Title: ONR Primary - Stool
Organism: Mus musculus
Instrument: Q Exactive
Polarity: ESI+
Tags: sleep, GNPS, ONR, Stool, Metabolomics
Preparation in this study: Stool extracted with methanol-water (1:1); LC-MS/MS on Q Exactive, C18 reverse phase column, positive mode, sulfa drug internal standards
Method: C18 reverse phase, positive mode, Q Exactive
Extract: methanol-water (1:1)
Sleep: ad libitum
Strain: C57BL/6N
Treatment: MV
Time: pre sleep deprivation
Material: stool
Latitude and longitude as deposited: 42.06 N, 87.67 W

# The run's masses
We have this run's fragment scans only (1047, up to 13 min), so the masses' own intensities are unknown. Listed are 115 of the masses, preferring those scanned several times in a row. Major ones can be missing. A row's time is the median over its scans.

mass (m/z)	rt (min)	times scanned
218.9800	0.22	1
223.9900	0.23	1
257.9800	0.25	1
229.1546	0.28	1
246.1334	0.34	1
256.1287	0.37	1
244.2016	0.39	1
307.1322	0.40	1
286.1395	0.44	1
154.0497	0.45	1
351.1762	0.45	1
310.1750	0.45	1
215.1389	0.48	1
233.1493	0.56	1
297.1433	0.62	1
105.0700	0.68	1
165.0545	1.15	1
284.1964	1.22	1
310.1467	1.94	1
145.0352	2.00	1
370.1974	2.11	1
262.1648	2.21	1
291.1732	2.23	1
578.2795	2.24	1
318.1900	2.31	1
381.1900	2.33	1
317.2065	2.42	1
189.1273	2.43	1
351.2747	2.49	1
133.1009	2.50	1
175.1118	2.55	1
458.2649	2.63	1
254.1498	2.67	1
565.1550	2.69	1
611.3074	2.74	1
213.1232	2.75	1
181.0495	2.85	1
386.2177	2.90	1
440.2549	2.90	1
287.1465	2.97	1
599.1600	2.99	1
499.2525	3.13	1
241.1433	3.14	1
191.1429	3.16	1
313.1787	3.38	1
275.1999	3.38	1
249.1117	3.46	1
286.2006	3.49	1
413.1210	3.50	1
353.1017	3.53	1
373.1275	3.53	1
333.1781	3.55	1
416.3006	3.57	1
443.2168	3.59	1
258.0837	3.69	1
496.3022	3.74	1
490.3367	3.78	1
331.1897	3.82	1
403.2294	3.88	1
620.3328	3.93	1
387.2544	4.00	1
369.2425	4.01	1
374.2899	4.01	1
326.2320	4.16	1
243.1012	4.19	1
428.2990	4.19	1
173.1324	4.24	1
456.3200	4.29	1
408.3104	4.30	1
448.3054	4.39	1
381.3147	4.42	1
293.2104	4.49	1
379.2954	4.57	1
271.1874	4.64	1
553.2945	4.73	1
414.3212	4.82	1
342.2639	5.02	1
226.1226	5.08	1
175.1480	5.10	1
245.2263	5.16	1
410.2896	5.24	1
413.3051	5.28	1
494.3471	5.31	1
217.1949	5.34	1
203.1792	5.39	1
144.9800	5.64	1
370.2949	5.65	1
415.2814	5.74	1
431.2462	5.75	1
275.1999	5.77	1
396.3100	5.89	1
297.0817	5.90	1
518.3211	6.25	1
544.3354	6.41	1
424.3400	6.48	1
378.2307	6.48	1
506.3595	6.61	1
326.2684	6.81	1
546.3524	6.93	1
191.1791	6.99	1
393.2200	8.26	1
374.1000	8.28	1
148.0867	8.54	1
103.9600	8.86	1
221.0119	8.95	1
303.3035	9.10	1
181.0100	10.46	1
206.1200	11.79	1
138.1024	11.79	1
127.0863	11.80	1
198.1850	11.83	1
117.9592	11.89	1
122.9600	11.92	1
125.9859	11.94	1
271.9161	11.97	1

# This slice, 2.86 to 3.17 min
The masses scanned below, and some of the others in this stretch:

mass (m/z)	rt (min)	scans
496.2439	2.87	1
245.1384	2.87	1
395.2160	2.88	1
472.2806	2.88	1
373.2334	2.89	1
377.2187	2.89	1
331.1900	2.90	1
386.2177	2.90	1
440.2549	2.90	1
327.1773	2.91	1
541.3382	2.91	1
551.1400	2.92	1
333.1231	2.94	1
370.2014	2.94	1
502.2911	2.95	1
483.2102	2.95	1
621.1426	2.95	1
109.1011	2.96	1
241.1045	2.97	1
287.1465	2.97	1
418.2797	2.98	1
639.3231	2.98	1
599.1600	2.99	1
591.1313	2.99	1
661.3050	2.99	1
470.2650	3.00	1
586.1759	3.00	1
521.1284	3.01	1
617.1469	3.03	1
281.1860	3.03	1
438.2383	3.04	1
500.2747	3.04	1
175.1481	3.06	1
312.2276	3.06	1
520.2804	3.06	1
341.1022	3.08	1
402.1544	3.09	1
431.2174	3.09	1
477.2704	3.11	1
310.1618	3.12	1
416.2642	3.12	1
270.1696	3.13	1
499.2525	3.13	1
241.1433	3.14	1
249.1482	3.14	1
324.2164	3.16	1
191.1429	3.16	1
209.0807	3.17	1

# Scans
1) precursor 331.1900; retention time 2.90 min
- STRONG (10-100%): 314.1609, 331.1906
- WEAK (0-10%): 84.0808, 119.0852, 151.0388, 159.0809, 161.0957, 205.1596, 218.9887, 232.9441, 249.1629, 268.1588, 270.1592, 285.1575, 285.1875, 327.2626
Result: Fragments with one fitting formula: 119.0852 C9H11+, 84.0808 C5H10N+.

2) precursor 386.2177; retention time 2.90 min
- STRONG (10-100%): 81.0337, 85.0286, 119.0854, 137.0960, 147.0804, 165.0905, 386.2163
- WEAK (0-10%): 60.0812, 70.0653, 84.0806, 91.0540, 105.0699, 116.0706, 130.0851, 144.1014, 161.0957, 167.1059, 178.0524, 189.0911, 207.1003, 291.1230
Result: Likely formula C19H31NO7 ([M+H]+, ion C19H32NO7+). (p = 0.87). Likely class: Fatty Acyls.
Annotated peaks: m/z 60.0812 C3H10N+; m/z 70.0653 C4H8N+; m/z 81.0337 C5H5O+; m/z 84.0806 C5H10N+; m/z 85.0286 C4H5O2+; m/z 91.0540 C7H7+; m/z 105.0699 C8H9+; m/z 116.0706 C5H10NO2+; m/z 119.0854 C9H11+; m/z 137.0960 C9H13O+; m/z 144.1014 C7H14NO2+; m/z 147.0804 C10H11O+; m/z 161.0957 C11H13O+; m/z 165.0905 C10H13O2+; m/z 167.1059 C10H15O2+; m/z 189.0911 C12H13O2+; m/z 291.1230 C16H19O5+; m/z 386.2163 C19H32NO7+ (precursor)

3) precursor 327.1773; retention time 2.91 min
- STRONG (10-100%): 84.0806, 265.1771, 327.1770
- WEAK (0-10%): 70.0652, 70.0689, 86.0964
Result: Fragments with one fitting formula: 86.0964 C5H12N+, 84.0806 C5H10N+, 70.0652 C4H8N+.

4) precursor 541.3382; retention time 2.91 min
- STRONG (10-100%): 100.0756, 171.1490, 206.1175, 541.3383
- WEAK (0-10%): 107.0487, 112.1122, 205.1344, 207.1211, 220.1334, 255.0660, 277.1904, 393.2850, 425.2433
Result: Likely formula C30H44N4O5 ([M+H]+, ion C30H45N4O5+). (p = 0.84). Likely class: Phenols.
Ranked candidates for C30H44N4O5 [M+H]+: CC(=O)NCCCNCCCCN(CCCNC(=O)CCc1ccc(O)cc1)C(=O)CCc1ccc(O)cc1 (in silico) (0.20); other (0.80)
Annotated peaks: m/z 100.0756 C5H10NO+; m/z 107.0487 C7H7O+; m/z 112.1122 C7H14N+; m/z 171.1490 C9H19N2O+; m/z 206.1175 C12H16NO2+; m/z 220.1334 C13H18NO2+; m/z 277.1904 C16H25N2O2+; m/z 393.2850 C21H37N4O3+ (C9H8O2 lost); m/z 425.2433 C25H33N2O4+ (C5H12N2O lost); m/z 541.3383 C30H45N4O5+ (precursor)

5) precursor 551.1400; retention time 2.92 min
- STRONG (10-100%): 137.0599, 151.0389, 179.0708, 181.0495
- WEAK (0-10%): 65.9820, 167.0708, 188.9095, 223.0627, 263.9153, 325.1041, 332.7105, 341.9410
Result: Likely formula C25H26O14 ([M+H]+, ion C25H27O14+). (p = 0.84).
Annotated peaks: m/z 137.0599 C8H9O2+; m/z 151.0389 C8H7O3+; m/z 167.0708 C9H11O3+; m/z 179.0708 C10H11O3+; m/z 181.0495 C9H9O4+

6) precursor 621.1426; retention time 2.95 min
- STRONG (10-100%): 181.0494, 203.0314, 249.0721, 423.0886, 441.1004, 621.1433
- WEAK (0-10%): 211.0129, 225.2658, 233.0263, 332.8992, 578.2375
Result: Best ion formula, uncertain: C26H30NaO16+. (p = 0.57).
Annotated peaks: m/z 181.0494 C9H9O4+; m/z 203.0314 C9H8NaO4+; m/z 233.0263 C6H10NaO8+; m/z 423.0886 C17H20NaO11+ (C9H10O5 lost); m/z 441.1004 C17H22NaO12+ (C9H8O4 lost); m/z 621.1433 C26H30NaO16+ (precursor)

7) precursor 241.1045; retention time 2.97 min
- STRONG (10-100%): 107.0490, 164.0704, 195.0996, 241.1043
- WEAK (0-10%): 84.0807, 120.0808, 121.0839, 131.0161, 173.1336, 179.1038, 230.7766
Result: Losses from the precursor: CH2O2 to 195.0996. Fragments with one fitting formula: 120.0808 C8H10N+, 84.0807 C5H10N+.

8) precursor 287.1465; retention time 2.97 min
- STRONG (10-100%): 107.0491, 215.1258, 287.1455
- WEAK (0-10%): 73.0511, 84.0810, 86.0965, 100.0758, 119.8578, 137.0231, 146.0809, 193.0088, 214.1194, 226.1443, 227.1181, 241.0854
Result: Fragments with one fitting formula: 107.0491 C7H7O+, 100.0758 C5H10NO+, 86.0965 C5H12N+, 84.0810 C5H10N+.

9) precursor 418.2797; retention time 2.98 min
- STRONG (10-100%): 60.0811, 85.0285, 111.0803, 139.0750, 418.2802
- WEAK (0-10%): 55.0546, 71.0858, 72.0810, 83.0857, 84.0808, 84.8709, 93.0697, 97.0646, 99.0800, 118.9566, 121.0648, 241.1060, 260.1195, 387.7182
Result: A weak lead: CAR 14:1;O3, C21H39NO7, [M+H]+. (p = 0.74).
Annotated peaks: m/z 55.0546 C4H7+; m/z 60.0811 C3H10N+; m/z 71.0858 C5H11+; m/z 72.0810 C4H10N+; m/z 83.0857 C6H11+; m/z 84.0808 C5H10N+; m/z 85.0285 C4H5O2+; m/z 93.0697 C7H9+; m/z 97.0646 C6H9O+; m/z 99.0800 C6H11O+; m/z 111.0803 C7H11O+; m/z 121.0648 C8H9O+; m/z 139.0750 C8H11O2+; m/z 418.2802 C21H40NO7+ (precursor)

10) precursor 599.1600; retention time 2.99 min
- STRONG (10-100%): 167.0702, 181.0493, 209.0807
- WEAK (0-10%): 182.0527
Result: Best ion formula, uncertain: C26H31O16+. (p = 0.53).
Annotated peaks: m/z 167.0702 C9H11O3+; m/z 181.0493 C9H9O4+; m/z 209.0807 C11H13O4+

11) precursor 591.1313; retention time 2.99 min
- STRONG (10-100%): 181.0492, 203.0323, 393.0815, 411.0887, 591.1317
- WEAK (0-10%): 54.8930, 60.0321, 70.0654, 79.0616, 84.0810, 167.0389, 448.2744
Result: Likely formula C25H28O15 ([M+Na]+, ion C25H28NaO15+). (p = 0.72).
Ranked candidates for C25H28O15 [M+Na]+: Tarenninoside A, COc1cc(C(=O)OCC2OC(OC3OC=C(C(=O)O)C4CC=C(C(=O)O)C34)C(O)C(O)C2O)cc(OC)c1O (0.43); other (0.57)
Annotated peaks: m/z 181.0492 C9H9O4+; m/z 203.0323 C9H8NaO4+; m/z 393.0815 C18H17O10+ (C7H11NaO5 lost); m/z 411.0887 C16H20NaO11+ (C9H8O4 lost); m/z 591.1317 C25H28NaO15+ (precursor)

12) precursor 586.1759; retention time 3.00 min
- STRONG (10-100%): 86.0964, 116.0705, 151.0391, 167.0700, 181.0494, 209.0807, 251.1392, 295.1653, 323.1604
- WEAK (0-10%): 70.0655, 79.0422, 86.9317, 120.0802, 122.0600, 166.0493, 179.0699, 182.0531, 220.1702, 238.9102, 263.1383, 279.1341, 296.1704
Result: Comes out with scan 11, and together they fit one molecule, C25H28O15, as [M+Na]+ there and [M+NH4]+ here. The ion is then C25H32NO15+.
Annotated peaks: m/z 151.0391 C8H7O3+; m/z 166.0493 C8H8NO3+; m/z 167.0700 C9H11O3+; m/z 179.0699 C10H11O3+; m/z 181.0494 C9H9O4+; m/z 209.0807 C11H13O4+; m/z 220.1702 C14H22NO+

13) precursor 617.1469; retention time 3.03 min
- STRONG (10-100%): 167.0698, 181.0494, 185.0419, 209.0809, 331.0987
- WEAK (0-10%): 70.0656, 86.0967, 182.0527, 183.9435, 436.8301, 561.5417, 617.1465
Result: Likely formula C27H30O15 ([M+Na]+, ion C27H30NaO15+). (p = 0.97). Likely class: Flavonoids.
Ranked candidates for C27H30O15 [M+Na]+: kaempferol-3-O-rutinoside, CC1OC(OCC2OC(Oc3c(-c4ccc(O)cc4)oc4cc(O)cc(O)c4c3=O)C(O)C(O)C2O)C(O)C(O)C1O (0.24); Kaempferol-7-O-neohesperidoside, CC1OC(OC2C(Oc3c(-c4ccc(O)cc4)oc4cc(O)cc(O)c4c3=O)OC(CO)C(O)C2O)C(O)C(O)C1O (0.12); Veronicastroside, CC1OC(OC2C(Oc3cc(O)c4c(=O)cc(-c5ccc(O)c(O)c5)oc4c3)OC(CO)C(O)C2O)C(O)C(O)C1O (0.06); Cyanidin 3-O-rutinoside, CC1OC(OCC2OC(Oc3cc4c(O)cc(=O)cc-4oc3-c3ccc(O)c(O)c3)C(O)C(O)C2O)C(O)C(O)C1O (0.04); other (0.54)
Annotated peaks: m/z 167.0698 C9H11O3+; m/z 181.0494 C9H9O4+; m/z 185.0419 C6H10NaO5+; m/z 209.0809 C11H13O4+; m/z 331.0987 C12H20NaO9+; m/z 617.1465 C27H30NaO15+ (precursor)

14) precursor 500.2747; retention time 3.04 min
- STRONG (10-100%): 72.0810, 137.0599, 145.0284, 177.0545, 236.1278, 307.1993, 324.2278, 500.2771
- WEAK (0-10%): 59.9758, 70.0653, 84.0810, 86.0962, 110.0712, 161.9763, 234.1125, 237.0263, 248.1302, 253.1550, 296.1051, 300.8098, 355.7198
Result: Likely formula C27H37N3O6 ([M+H]+, ion C27H38N3O6+). (p = 0.98).
Ranked candidates for C27H37N3O6 [M+H]+: COc1cc(C=CC(=O)NCCCCNCCCNC(=O)CCc2ccc(O)c(OC)c2)ccc1O (in silico) (0.07); COc1cc(C=CC(=O)N(CCCCN)CCCNC(=O)CCc2ccc(O)c(OC)c2)ccc1O (in silico) (0.04); other (0.89)
Annotated peaks: m/z 70.0653 C4H8N+; m/z 72.0810 C4H10N+; m/z 86.0962 C5H12N+; m/z 110.0712 C5H8N3+; m/z 137.0599 C8H9O2+; m/z 145.0284 C9H5O2+; m/z 177.0545 C10H9O3+; m/z 234.1125 C13H16NO3+; m/z 236.1278 C13H18NO3+; m/z 253.1550 C13H21N2O3+; m/z 324.2278 C17H30N3O3+ (C10H8O3 lost); m/z 500.2771 C27H38N3O6+ (precursor)

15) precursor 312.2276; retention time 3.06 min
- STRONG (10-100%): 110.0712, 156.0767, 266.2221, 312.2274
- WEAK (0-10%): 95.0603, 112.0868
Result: Likely formula C16H29N3O3 ([M+H]+, ion C16H30N3O3+). (p = 0.84). Likely class: Carboxylic acids and derivatives.
Ranked candidates for C16H29N3O3 [M+H]+: O=C(O)C(Cc1cnc[nH]1)NCCCCCCCCCCO (in silico) (0.05); CCCCCCCCCC(O)NC(Cc1cnc[nH]1)C(=O)O (in silico) (0.04); CC(CCCCCCCCO)NC(Cc1cnc[nH]1)C(=O)O (in silico) (0.03); other (0.88)
Annotated peaks: m/z 95.0603 C5H7N2+; m/z 110.0712 C5H8N3+; m/z 112.0868 C5H10N3+; m/z 156.0767 C6H10N3O2+ (C10H20O lost); m/z 266.2221 C15H28N3O+ (CH2O2 lost); m/z 312.2274 C16H30N3O3+ (precursor)

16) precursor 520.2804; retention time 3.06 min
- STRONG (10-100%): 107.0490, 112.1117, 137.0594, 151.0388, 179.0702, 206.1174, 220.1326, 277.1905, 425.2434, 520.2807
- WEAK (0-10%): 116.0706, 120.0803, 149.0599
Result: Best ion formula, uncertain: C30H38N3O5+. A better scan would help confirm this. (p = 0.84).
Annotated peaks: m/z 107.0490 C7H7O+; m/z 112.1117 C7H14N+; m/z 116.0706 C5H10NO2+; m/z 120.0803 C8H10N+; m/z 137.0594 C8H9O2+; m/z 149.0599 C9H9O2+; m/z 151.0388 C8H7O3+; m/z 179.0702 C10H11O3+; m/z 206.1174 C12H16NO2+; m/z 220.1326 C13H18NO2+; m/z 277.1905 C16H25N2O2+; m/z 425.2434 C25H33N2O4+ (C5H5NO lost); m/z 520.2807 C30H38N3O5+ (precursor)

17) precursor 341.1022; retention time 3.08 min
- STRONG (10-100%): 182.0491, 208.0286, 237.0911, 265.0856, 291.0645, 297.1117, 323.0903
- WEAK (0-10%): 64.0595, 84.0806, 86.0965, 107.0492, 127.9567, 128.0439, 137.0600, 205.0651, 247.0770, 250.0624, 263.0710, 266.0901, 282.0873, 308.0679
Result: Likely formula C19H16O6 ([M+H]+, ion C19H17O6+). (p = 0.95).
Annotated peaks: m/z 107.0492 C7H7O+; m/z 137.0600 C8H9O2+; m/z 205.0651 C15H9O+ (C4H8O5 lost); m/z 237.0911 C16H13O2+ (C3H4O4 lost); m/z 263.0710 C17H11O3+ (C2H6O3 lost); m/z 265.0856 C17H13O3+ (C2H4O3 lost); m/z 291.0645 C18H11O4+; m/z 297.1117 C18H17O4+ (CO2 lost); m/z 323.0903 C19H15O5+ (H2O lost)

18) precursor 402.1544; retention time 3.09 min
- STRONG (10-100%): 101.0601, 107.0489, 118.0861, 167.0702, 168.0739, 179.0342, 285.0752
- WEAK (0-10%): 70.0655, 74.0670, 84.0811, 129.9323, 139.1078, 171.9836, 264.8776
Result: Best ion formula, uncertain: C21H24NO7+. (p = 0.72).
Annotated peaks: m/z 70.0655 C4H8N+; m/z 84.0811 C5H10N+; m/z 101.0601 C5H9O2+; m/z 107.0489 C7H7O+; m/z 118.0861 C5H12NO2+; m/z 167.0702 C9H11O3+; m/z 179.0342 C9H7O4+; m/z 285.0752 C16H13O5+ (C5H11NO2 lost)

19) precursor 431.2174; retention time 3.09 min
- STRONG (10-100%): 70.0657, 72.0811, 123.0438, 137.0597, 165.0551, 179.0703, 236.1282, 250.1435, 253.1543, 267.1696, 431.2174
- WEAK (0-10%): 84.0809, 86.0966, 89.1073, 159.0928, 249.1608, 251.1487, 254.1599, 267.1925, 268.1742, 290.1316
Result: Likely formula C23H30N2O6 ([M+H]+, ion C23H31N2O6+). (p = 1.00). Likely class: Phenols.
Ranked candidates for C23H30N2O6 [M+H]+: COc1cc(CCC(=O)NCCCCNC(=O)CCc2ccc(O)c(O)c2)ccc1O (in silico) (0.20); COc1ccc(CCC(=O)NCCCCNC(=O)CCc2ccc(O)c(O)c2)cc1O (in silico) (0.03); other (0.77)
Annotated peaks: m/z 70.0657 C4H8N+; m/z 72.0811 C4H10N+; m/z 86.0966 C5H12N+; m/z 123.0438 C7H7O2+; m/z 137.0597 C8H9O2+; m/z 165.0551 C9H9O3+; m/z 179.0703 C10H11O3+; m/z 236.1282 C13H18NO3+ (C10H13NO3 lost); m/z 250.1435 C14H20NO3+ (C9H11NO3 lost); m/z 253.1543 C13H21N2O3+ (C10H10O3 lost); m/z 267.1696 C14H23N2O3+ (C9H8O3 lost); m/z 431.2174 C23H31N2O6+ (precursor)

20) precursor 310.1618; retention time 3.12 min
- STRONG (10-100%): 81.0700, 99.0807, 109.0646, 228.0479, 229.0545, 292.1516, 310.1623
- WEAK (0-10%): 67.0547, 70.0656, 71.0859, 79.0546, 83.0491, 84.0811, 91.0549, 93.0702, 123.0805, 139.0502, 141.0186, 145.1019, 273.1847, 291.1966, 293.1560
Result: Likely formula C14H25NO5 ([M+Na]+, ion C14H25NNaO5+). Another ion of the same compound would help confirm this. (p = 0.89).
Annotated peaks: m/z 67.0547 C5H7+; m/z 70.0656 C4H8N+; m/z 71.0859 C5H11+; m/z 79.0546 C6H7+; m/z 81.0700 C6H9+; m/z 83.0491 C5H7O+; m/z 84.0811 C5H10N+; m/z 91.0549 C7H7+; m/z 93.0702 C7H9+; m/z 99.0807 C6H11O+; m/z 109.0646 C7H9O+; m/z 123.0805 C8H11O+ (C6H14NNaO4 lost); m/z 141.0186 C6H5O4+; m/z 145.1019 C11H13+; m/z 292.1516 C14H23NNaO4+ (H2O lost); m/z 310.1623 C14H25NNaO5+ (precursor)

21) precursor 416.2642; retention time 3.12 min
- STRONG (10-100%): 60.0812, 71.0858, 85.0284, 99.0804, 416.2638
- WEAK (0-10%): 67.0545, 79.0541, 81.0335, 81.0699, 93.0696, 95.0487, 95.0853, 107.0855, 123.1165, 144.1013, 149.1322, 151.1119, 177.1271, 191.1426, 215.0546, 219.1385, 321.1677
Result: A weak lead: CAR 14:2;O3, C21H37NO7, [M+H]+. A better scan would help confirm this. (p = 0.55).
Annotated peaks: m/z 60.0812 C3H10N+; m/z 67.0545 C5H7+; m/z 71.0858 C5H11+; m/z 79.0541 C6H7+; m/z 81.0335 C5H5O+; m/z 81.0699 C6H9+; m/z 85.0284 C4H5O2+; m/z 93.0696 C7H9+; m/z 95.0487 C6H7O+; m/z 95.0853 C7H11+; m/z 99.0804 C6H11O+; m/z 107.0855 C8H11+; m/z 123.1165 C9H15+; m/z 144.1013 C7H14NO2+; m/z 149.1322 C11H17+; m/z 151.1119 C10H15O+; m/z 177.1271 C12H17O+; m/z 191.1426 C13H19O+; m/z 219.1385 C14H19O2+; m/z 416.2638 C21H38NO7+ (precursor)

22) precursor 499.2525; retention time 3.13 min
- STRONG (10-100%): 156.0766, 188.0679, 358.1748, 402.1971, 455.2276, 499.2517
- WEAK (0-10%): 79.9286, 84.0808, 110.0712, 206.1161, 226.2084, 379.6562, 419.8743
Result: Likely formula C24H36N4O6 ([M+Na]+, ion C24H36N4NaO6+). (p = 0.89).
Ranked candidates for C24H36N4O6 [M+Na]+: CCC(C)C(N)C(=O)NC(C(=O)NC(Cc1ccccc1)C(=O)N1CCCC1C(=O)O)C(C)O (in silico) (0.10); CCC(C)C(NC(=O)C(N)C(C)O)C(=O)NC(Cc1ccccc1)C(=O)N1CCCC1C(=O)O (in silico) (0.04); other (0.86)
Annotated peaks: m/z 84.0808 C5H10N+; m/z 110.0712 C5H8N3+; m/z 156.0766 C6H10N3O2+; m/z 188.0679 C9H11NNaO2+; m/z 206.1161 C10H14N4O+•; m/z 499.2517 C24H36N4NaO6+ (precursor)

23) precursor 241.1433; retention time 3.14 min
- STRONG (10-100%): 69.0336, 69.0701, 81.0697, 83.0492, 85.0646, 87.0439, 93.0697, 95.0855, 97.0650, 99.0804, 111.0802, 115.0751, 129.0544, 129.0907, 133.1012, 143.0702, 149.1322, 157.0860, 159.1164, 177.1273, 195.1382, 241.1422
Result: Composition C13H21O4+; not identified further. (p = 1.00).
Annotated peaks: m/z 69.0336 C4H5O+ (C9H16O3 lost); m/z 69.0701 C5H9+ (C8H12O4 lost); m/z 81.0697 C6H9+ (C7H12O4 lost); m/z 83.0492 C5H7O+ (C8H14O3 lost); m/z 85.0646 C5H9O+ (C8H12O3 lost); m/z 87.0439 C4H7O2+ (C9H14O2 lost); m/z 93.0697 C7H9+ (C6H12O4 lost); m/z 95.0855 C7H11+ (C6H10O4 lost); m/z 97.0650 C6H9O+ (C7H12O3 lost); m/z 99.0804 C6H11O+ (C7H10O3 lost); m/z 111.0802 C7H11O+ (C6H10O3 lost); m/z 115.0751 C6H11O2+ (C7H10O2 lost); m/z 129.0544 C6H9O3+ (C7H12O lost); m/z 129.0907 C7H13O2+ (C6H8O2 lost); m/z 133.1012 C10H13+ (C3H8O4 lost); m/z 143.0702 C7H11O3+ (C6H10O lost); m/z 149.1322 C11H17+ (C2H4O4 lost); m/z 157.0860 C8H13O3+ (C5H8O lost); m/z 159.1164 C12H15+; m/z 177.1273 C12H17O+ (CH2O2 + H2O lost); m/z 195.1382 C12H19O2+ (CH2O2 lost); m/z 241.1422 C13H21O4+ (precursor)

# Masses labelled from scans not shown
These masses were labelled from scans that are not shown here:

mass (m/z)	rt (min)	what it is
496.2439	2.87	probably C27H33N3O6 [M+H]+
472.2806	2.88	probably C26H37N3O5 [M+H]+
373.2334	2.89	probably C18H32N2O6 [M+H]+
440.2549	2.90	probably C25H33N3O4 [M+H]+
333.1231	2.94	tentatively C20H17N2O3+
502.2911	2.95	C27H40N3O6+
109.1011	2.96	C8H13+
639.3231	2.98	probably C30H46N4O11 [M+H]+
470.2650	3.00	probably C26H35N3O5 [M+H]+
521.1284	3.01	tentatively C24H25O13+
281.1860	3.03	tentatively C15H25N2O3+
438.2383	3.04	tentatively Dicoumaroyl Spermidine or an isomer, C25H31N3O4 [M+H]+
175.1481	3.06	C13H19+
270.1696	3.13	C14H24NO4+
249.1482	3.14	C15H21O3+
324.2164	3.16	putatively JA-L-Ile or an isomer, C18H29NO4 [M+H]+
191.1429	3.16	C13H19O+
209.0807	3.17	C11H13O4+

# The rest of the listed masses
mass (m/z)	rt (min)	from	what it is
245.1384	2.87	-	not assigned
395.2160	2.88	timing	probably [M+Na]+ of the molecule that gives 373.2334 (C18H32N2O6)
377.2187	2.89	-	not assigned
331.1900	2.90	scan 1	not assigned
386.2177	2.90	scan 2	probably C19H31NO7 [M+H]+
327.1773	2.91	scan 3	not assigned
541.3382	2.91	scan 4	probably C30H44N4O5 [M+H]+
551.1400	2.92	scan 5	probably C25H26O14 [M+H]+
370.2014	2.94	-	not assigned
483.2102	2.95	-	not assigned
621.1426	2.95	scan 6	tentatively C26H30NaO16+
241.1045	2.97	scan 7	not assigned
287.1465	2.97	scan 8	not assigned
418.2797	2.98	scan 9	tentatively CAR 14:1;O3, C21H39NO7 [M+H]+
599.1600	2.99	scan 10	tentatively C26H31O16+
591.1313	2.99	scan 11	probably C25H28O15 [M+Na]+
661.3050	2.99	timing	probably [M+Na]+ of the molecule that gives 639.3231 (C30H46N4O11)
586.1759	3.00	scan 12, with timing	probably [M+NH4]+ of the molecule that gives 591.1313 (C25H28O15)
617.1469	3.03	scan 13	probably C27H30O15 [M+Na]+
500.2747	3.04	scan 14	probably C27H37N3O6 [M+H]+
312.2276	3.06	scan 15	probably C16H29N3O3 [M+H]+
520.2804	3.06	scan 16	tentatively C30H38N3O5+
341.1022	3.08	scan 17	probably C19H16O6 [M+H]+
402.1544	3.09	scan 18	tentatively C21H24NO7+
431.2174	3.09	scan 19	probably C23H30N2O6 [M+H]+
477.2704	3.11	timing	probably [M+H]+ of the molecule that gives 499.2525 (C24H36N4O6)
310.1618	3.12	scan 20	probably C14H25NO5 [M+Na]+
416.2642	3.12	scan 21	tentatively CAR 14:2;O3, C21H37NO7 [M+H]+
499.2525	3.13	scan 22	probably C24H36N4O6 [M+Na]+
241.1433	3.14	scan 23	C13H21O4+

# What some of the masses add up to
- At 2.89 min, 2 masses probably come from one molecule, C18H32N2O6: 373.2334 [M+H]+ and 395.2160 [M+Na]+.
- At 2.98 min, 2 masses probably come from one molecule, C30H46N4O11: 639.3231 [M+H]+ and 661.3050 [M+Na]+.
- At 2.99 min, 2 masses probably come from one molecule, C25H28O15: 591.1313 [M+Na]+ and 586.1759 [M+NH4]+.
- At 3.13 min, 2 masses probably come from one molecule, C24H36N4O6: 499.2525 [M+Na]+ and 477.2704 [M+H]+.